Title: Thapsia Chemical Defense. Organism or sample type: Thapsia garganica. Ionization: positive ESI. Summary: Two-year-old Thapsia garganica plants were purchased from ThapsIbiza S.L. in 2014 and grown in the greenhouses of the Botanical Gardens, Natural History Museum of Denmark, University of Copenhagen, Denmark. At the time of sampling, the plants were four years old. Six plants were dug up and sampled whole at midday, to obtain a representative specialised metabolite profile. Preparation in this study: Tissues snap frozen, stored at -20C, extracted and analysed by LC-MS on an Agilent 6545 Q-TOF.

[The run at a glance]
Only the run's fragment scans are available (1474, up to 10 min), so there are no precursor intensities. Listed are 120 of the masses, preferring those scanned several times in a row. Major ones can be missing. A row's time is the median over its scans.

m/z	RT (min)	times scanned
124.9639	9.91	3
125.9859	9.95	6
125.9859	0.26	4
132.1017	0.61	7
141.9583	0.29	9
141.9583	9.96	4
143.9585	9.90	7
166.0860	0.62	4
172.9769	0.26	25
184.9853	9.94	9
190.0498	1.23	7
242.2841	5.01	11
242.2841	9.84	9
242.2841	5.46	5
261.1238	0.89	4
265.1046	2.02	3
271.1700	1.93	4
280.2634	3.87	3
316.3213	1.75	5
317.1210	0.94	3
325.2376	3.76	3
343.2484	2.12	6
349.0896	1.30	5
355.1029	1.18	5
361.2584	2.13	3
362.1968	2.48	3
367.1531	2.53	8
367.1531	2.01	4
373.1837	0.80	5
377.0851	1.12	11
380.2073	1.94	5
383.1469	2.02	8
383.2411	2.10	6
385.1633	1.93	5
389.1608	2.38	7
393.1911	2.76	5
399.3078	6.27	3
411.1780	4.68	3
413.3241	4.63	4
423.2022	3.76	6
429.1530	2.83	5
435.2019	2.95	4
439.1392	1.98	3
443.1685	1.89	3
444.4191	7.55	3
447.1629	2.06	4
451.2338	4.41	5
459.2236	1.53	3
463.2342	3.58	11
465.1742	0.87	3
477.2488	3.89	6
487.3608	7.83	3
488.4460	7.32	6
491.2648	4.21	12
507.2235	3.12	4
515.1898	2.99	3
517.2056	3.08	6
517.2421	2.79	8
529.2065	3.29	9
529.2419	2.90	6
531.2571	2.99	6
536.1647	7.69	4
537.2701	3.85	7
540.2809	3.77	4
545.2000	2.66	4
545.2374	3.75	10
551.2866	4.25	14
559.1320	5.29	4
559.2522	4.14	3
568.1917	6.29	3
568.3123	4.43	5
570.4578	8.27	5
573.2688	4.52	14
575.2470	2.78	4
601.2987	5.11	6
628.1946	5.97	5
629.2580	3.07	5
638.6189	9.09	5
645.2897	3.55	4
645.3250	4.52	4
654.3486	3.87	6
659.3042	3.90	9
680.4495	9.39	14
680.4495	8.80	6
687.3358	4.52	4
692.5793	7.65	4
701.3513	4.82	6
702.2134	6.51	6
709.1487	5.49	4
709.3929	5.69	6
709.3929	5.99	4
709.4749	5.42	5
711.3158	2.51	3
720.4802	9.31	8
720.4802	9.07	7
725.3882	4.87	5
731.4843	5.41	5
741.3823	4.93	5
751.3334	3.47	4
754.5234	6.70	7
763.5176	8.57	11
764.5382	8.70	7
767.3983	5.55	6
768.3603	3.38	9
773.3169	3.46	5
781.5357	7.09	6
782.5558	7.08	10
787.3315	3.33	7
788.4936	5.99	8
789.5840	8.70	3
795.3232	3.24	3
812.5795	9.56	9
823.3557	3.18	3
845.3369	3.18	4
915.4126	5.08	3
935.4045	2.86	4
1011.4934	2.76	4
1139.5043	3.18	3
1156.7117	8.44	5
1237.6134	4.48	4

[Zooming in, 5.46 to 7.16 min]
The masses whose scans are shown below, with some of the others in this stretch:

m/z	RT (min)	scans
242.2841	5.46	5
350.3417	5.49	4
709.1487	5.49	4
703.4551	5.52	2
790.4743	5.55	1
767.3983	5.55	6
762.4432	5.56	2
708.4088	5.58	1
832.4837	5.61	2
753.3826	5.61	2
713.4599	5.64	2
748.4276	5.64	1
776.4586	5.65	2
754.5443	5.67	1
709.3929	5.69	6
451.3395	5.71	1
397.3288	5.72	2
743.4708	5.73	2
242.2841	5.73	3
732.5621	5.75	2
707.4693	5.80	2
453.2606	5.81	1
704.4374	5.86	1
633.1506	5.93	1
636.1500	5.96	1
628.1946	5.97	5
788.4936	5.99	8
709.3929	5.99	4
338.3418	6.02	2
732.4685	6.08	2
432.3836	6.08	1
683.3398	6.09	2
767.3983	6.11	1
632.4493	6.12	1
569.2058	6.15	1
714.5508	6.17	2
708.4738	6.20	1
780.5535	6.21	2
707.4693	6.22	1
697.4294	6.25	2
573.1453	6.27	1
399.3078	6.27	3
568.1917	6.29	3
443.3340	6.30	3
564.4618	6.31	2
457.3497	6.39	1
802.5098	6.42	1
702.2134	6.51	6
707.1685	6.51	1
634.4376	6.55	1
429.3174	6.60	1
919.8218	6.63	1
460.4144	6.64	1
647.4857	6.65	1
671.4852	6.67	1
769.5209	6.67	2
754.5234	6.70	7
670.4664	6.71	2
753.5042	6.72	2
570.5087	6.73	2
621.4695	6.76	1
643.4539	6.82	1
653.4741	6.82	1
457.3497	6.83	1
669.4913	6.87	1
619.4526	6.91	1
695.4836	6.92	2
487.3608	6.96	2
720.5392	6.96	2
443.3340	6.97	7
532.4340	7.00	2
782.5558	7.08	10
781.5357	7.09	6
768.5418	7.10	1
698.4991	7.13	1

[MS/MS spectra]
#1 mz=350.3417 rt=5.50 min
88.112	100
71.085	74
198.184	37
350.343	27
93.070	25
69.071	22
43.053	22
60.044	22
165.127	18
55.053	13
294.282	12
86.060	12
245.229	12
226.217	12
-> C23H44NO+; most likely C23H43NO as [M+H]+. No structure assigned.
Annotated peaks:
55.053 C4H7+
60.044 C2H6NO+
71.085 C5H11+
86.060 C4H8NO+
88.112 C5H14N+
93.070 C7H9+
165.127 C11H17O+
198.184 C12H24NO+
226.217 C14H28NO+
350.343 C23H44NO+ precursor

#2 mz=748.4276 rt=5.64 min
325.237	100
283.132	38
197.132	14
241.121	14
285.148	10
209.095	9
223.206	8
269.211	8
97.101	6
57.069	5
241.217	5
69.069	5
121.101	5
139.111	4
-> Ranked ion formulas (unconfirmed): C40H62NO12+ 0.33. Fragments with one fitting formula: 97.101 C7H13+, 57.069 C4H9+.

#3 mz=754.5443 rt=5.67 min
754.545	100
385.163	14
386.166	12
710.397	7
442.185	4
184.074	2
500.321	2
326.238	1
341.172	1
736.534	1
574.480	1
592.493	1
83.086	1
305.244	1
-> Composition C40H77NNaO10+; not identified further. This ion alone may not settle the call.

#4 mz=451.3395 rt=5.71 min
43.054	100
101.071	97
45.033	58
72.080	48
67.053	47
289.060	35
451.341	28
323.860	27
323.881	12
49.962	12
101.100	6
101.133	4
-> Fragments with one fitting formula: 101.071 C4H9N2O+, 72.080 C4H10N+, 67.053 C5H7+, 45.033 C2H5O+, 43.054 C3H7+.

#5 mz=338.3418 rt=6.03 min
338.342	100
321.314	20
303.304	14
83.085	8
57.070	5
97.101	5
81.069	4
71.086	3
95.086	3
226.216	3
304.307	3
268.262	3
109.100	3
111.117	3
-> A weak lead: FA 22:1 amide, C22H43NO, [M+H]+.
Annotated peaks:
57.070 C4H9+
71.086 C5H11+
81.069 C6H9+
83.085 C6H11+
95.086 C7H11+
97.101 C7H13+
109.100 C8H13+
111.117 C8H15+
226.216 C14H28NO+
268.262 C17H34NO+
303.304 C22H39+
321.314 C22H41O+
338.342 C22H44NO+ precursor

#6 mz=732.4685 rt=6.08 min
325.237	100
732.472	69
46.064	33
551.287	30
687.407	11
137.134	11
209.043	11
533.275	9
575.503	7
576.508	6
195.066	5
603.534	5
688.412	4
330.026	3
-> Losses from the precursor: C2H7N to 687.407. Fragments with one fitting formula: 46.064 C2H8N+.

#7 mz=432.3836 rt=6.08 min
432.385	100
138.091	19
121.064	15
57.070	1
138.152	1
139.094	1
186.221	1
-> [M+H]+ of C28H49NO2; probably N-[2-(4-hydroxyphenyl)ethyl]icosanamide, CCCCCCCCCCCCCCCCCCCC(=O)NCCc1ccc(O)cc1 or a near isomer. Class: Phenols.
Annotated peaks:
121.064 C8H9O+
138.091 C8H12NO+
432.385 C28H50NO2+ precursor
Ranked candidates for C28H49NO2 [M+H]+:
N-[2-(4-hydroxyphenyl)ethyl]icosanamide, CCCCCCCCCCCCCCCCCCCC(=O)NCCc1ccc(O)cc1 0.22
N-[2-(2-hydroxyphenyl)ethyl]icosanamide, CCCCCCCCCCCCCCCCCCCC(=O)NCCc1ccccc1O 0.20
none of these 0.58

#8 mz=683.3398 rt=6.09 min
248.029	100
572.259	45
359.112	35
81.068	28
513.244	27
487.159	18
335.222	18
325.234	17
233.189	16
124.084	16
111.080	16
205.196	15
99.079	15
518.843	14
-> Tentative composition C36H52NaO11+.
Annotated peaks:
99.079 C6H11O+
111.080 C7H11O+
233.189 C16H25O+
248.029 C10H9NaO6+•
325.234 C17H34NaO4+
335.222 C20H31O4+
359.112 C19H19O7+
513.244 C27H38NaO8+

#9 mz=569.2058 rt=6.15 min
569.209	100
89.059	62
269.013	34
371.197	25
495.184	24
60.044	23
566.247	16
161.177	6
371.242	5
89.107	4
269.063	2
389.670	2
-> Fragments with one fitting formula: 89.107 C4H13N2+, 89.059 C4H9O2+, 60.044 C2H6NO+. Often a marker: 89.059 (polyethylene glycol unit); isomers are possible.

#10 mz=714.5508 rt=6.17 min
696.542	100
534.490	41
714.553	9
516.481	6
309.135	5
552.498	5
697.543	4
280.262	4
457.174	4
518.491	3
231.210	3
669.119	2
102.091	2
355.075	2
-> A weak lead: HexCer 34:2;O3, C40H75NO9, [M+H]+.
Annotated peaks:
280.262 C18H34NO+
534.490 C34H64NO3+
552.498 C34H66NO4+
696.542 C40H74NO8+
714.553 C40H76NO9+ precursor

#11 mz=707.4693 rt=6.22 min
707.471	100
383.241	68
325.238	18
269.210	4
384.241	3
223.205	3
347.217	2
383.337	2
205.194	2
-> Tentative composition C38H68NaO10+. This ion alone may not settle the call.
Annotated peaks:
269.210 C16H29O3+
325.238 C19H33O4+
707.471 C38H68NaO10+ precursor

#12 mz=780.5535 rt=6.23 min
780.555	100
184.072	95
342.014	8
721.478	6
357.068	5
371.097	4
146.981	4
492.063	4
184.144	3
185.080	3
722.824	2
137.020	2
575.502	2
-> C44H79NO8P+; most likely C44H78NO8P as [M+H]+. No structure assigned. Class: Glycerophospholipids.
Annotated peaks:
184.072 C5H15NO4P+
721.478 C41H70O8P+
780.555 C44H79NO8P+ precursor

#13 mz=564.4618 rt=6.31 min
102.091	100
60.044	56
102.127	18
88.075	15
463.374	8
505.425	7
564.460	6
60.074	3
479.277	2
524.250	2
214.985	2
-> Tentative composition C32H63NNaO5+. This ion alone may not settle the call.
Annotated peaks:
60.044 C2H6NO+
88.075 C4H10NO+
102.091 C5H12NO+
102.127 C6H16N+
505.425 C32H57O4+
564.460 C32H63NNaO5+ precursor

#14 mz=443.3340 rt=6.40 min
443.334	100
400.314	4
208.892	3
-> Tentative composition C23H48NaO6+. This scan alone may not settle the call.

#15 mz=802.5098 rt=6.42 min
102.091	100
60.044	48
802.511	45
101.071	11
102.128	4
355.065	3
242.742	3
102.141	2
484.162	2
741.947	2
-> Fragments with one fitting formula: 101.071 C4H9N2O+, 60.044 C2H6NO+.

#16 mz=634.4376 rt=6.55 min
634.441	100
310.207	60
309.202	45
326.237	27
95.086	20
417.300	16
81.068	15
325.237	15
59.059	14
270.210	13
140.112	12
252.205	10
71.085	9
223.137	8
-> Fragments with one fitting formula: 71.085 C5H11+, 59.059 C2H7N2+.

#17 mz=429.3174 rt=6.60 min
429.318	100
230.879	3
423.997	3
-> Tentative composition C22H46NaO6+. This scan alone may not settle the call.

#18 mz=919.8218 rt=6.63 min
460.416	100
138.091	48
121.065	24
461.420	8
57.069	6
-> Tentative composition C60H107N2O4+. Class: Phenols.
Annotated peaks:
57.069 C4H9+
121.065 C8H9O+
138.091 C8H12NO+
460.416 C30H54NO2+

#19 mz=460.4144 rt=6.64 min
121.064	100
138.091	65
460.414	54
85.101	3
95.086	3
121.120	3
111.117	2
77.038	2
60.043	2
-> [M+H]+, C30H53NO2, c1cc(CCNC(=O)CCCCCCCCCCCCCCCCCCCCC)ccc1O, N-Docosanoyltyramine [level 2] The spectrum does not place double bonds or branches. Belongs to Benzenoids / Phenols.
Annotated peaks:
85.101 C6H13+
95.086 C7H11+
121.064 C8H9O+
138.091 C8H12NO+
460.414 C30H54NO2+ precursor

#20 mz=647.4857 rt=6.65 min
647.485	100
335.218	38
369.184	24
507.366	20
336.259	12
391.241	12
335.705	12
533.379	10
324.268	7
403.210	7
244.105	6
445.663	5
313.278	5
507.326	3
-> Tentative composition C37H68NaO7+. This scan alone may not settle the call.

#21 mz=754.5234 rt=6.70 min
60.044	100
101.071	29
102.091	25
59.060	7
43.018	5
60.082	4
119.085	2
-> Fragments with one fitting formula: 101.071 C4H9N2O+, 60.044 C2H6NO+, 59.060 C2H7N2+, 43.018 C2H3O+.

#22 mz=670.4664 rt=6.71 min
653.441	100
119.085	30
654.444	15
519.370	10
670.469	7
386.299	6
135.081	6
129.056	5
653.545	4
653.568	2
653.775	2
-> C40H64NO7+; most likely C40H60O7 as [M+NH4]+. No structure assigned.
Annotated peaks:
119.085 C9H11+
135.081 C9H11O+
653.441 C40H61O7+
670.469 C40H64NO7+ precursor

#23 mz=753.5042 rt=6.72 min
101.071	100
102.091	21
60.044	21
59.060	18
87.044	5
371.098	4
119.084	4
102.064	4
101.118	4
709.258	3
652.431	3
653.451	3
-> Fragments with one fitting formula: 102.091 C5H12NO+, 101.071 C4H9N2O+, 87.044 C4H7O2+, 60.044 C2H6NO+, 59.060 C2H7N2+.

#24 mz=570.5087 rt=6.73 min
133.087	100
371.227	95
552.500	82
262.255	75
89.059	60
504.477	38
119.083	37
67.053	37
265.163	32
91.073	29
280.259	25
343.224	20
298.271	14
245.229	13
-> Tentative composition C34H68NO5+.

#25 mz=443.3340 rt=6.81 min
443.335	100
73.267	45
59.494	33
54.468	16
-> Tentative composition C23H48NaO6+. This scan alone may not settle the call.

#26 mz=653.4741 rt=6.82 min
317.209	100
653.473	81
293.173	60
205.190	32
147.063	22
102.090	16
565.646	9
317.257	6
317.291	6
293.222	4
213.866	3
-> Tentative composition C39H66NaO6+.

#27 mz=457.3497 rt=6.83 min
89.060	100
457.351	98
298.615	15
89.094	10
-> Tentative composition C24H50NaO6+. This scan alone may not settle the call.
Ranked candidates for C24H50O6 [M+Na]+:
CCCCCCCCCCCCCCOCCOCCOCCOCCOCCO 0.16
none of these 0.84

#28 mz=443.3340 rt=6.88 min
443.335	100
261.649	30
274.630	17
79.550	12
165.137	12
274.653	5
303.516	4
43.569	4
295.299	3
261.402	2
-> Tentative composition C23H48NaO6+. This scan alone may not settle the call.

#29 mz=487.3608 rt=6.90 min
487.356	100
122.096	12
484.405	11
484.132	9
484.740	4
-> Tentative composition C25H52NaO7+. This scan alone may not settle the call.

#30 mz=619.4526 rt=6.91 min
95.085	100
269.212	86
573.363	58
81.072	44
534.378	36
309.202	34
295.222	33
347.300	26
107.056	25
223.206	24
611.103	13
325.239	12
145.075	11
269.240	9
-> Tentative composition C35H64NaO7+. This scan alone may not settle the call.

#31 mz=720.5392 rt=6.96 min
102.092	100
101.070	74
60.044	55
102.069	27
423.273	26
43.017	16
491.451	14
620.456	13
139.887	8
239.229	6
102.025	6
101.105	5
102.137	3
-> Fragments with one fitting formula: 101.070 C4H9N2O+, 60.044 C2H6NO+.

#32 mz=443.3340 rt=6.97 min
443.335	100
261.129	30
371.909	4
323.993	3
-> Tentative composition C23H48NaO6+. Class: Organooxygen compounds.
Annotated peaks:
261.129 C10H22NaO6+
443.335 C23H48NaO6+ precursor
Ranked candidates for C23H48O6 [M+Na]+:
2-[2-[2-[2-(2-tridecoxyethoxy)ethoxy]ethoxy]ethoxy]ethanol, CCCCCCCCCCCCCOCCOCCOCCOCCOCCO 0.27
CC(C)CCCCCCCCCCOCCOCCOCCOCCOCCO 0.05
CCCCCCCCCC(CCC)OCCOCCOCCOCCOCCO 0.03
none of these 0.65

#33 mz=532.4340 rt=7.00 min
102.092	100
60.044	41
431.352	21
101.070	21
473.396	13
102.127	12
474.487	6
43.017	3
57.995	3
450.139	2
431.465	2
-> Fragments with one fitting formula: 102.127 C6H16N+, 102.092 C5H12NO+, 101.070 C4H9N2O+, 60.044 C2H6NO+.

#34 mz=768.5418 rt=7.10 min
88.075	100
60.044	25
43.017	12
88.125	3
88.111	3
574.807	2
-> Fragments with one fitting formula: 88.075 C4H10NO+, 60.044 C2H6NO+, 43.017 C2H3O+.

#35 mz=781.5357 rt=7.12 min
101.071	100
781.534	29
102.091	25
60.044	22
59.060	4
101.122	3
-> Fragments with one fitting formula: 102.091 C5H12NO+, 101.071 C4H9N2O+, 60.044 C2H6NO+.

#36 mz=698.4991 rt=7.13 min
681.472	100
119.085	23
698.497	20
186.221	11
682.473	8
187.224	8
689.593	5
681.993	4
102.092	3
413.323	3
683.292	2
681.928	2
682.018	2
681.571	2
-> Tentative composition C42H68NO7+. This scan alone may not settle the call.
Annotated peaks:
119.085 C9H11+
186.221 C12H28N+
681.472 C42H65O7+
698.497 C42H68NO7+ precursor
Ranked candidates for C42H64O7 [M+NH4]+:
CCCCCCCCCCCCCCCCCC(=O)OCC(O)C1OC(c2ccc(C)c(C)c2)OC2COC(c3ccc(C)c(C)c3)OC21 0.21
none of these 0.79

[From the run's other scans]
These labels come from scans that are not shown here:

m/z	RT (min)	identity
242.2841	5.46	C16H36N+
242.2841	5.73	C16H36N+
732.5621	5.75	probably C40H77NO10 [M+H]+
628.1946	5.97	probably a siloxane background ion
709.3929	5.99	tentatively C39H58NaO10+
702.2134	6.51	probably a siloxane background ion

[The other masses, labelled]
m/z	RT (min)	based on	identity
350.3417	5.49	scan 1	probably C23H43NO [M+H]+
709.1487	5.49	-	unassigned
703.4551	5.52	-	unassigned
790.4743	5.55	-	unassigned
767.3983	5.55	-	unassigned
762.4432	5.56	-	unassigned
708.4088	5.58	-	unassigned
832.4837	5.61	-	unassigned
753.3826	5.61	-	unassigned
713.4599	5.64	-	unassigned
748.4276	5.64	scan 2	unassigned
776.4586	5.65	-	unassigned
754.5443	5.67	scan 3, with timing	probably [M+Na]+ of the molecule that gives 732.5621 (C40H77NO10)
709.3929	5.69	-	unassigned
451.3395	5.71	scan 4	unassigned
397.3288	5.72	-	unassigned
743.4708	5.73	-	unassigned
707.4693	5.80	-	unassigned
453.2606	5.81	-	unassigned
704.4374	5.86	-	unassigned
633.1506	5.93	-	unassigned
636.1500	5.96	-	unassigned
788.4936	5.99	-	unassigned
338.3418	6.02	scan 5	tentatively FA 22:1 amide, C22H43NO [M+H]+, usually a lab contaminant
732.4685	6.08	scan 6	unassigned
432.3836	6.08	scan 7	likely N-[2-(4-hydroxyphenyl)ethyl]icosanamide or an isomer, C28H49NO2 [M+H]+
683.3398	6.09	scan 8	tentatively C36H52NaO11+
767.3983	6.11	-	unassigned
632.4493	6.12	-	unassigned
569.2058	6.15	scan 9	unassigned
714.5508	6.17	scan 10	tentatively HexCer 34:2;O3, C40H75NO9 [M+H]+
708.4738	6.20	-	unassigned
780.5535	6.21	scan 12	probably C44H78NO8P [M+H]+
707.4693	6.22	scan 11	tentatively C38H68NaO10+
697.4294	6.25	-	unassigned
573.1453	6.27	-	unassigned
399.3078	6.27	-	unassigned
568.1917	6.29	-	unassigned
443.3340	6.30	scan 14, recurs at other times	tentatively C23H48NaO6+ (perhaps background, or a peak's tail)
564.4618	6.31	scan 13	tentatively C32H63NNaO5+
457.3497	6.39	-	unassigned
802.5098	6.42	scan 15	unassigned
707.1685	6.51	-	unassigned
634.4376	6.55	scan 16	unassigned
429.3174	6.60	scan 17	tentatively C22H46NaO6+
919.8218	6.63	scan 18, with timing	probably [2M+H]+ of the molecule that gives 460.4144 (putatively N-Docosanoyltyramine or an isomer)
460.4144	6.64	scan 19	putatively N-Docosanoyltyramine or an isomer, C30H53NO2 [M+H]+
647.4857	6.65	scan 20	tentatively C37H68NaO7+
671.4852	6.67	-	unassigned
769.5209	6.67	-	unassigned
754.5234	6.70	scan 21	unassigned
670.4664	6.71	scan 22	probably C40H60O7 [M+NH4]+
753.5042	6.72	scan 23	unassigned
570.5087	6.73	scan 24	tentatively C34H68NO5+
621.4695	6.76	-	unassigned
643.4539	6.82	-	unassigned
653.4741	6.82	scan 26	tentatively C39H66NaO6+
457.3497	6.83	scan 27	tentatively C24H50NaO6+
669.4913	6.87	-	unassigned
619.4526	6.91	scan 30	tentatively C35H64NaO7+
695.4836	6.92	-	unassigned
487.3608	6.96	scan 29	tentatively C25H52NaO7+
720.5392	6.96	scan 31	unassigned
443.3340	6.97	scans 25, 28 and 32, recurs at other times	tentatively C23H48NaO6+ (perhaps background, or a peak's tail)
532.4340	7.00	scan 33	unassigned
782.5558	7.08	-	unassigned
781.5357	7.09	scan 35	unassigned
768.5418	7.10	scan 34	unassigned
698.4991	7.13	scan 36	tentatively C42H68NO7+

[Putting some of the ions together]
- At 5.75 min, 2 masses probably come from one molecule, C40H77NO10: 732.5621 [M+H]+ and 754.5443 [M+Na]+.
- At 6.64 min, 2 masses probably come from one molecule, putatively N-Docosanoyltyramine or an isomer (C30H53NO2): 460.4144 [M+H]+ and 919.8218 [2M+H]+.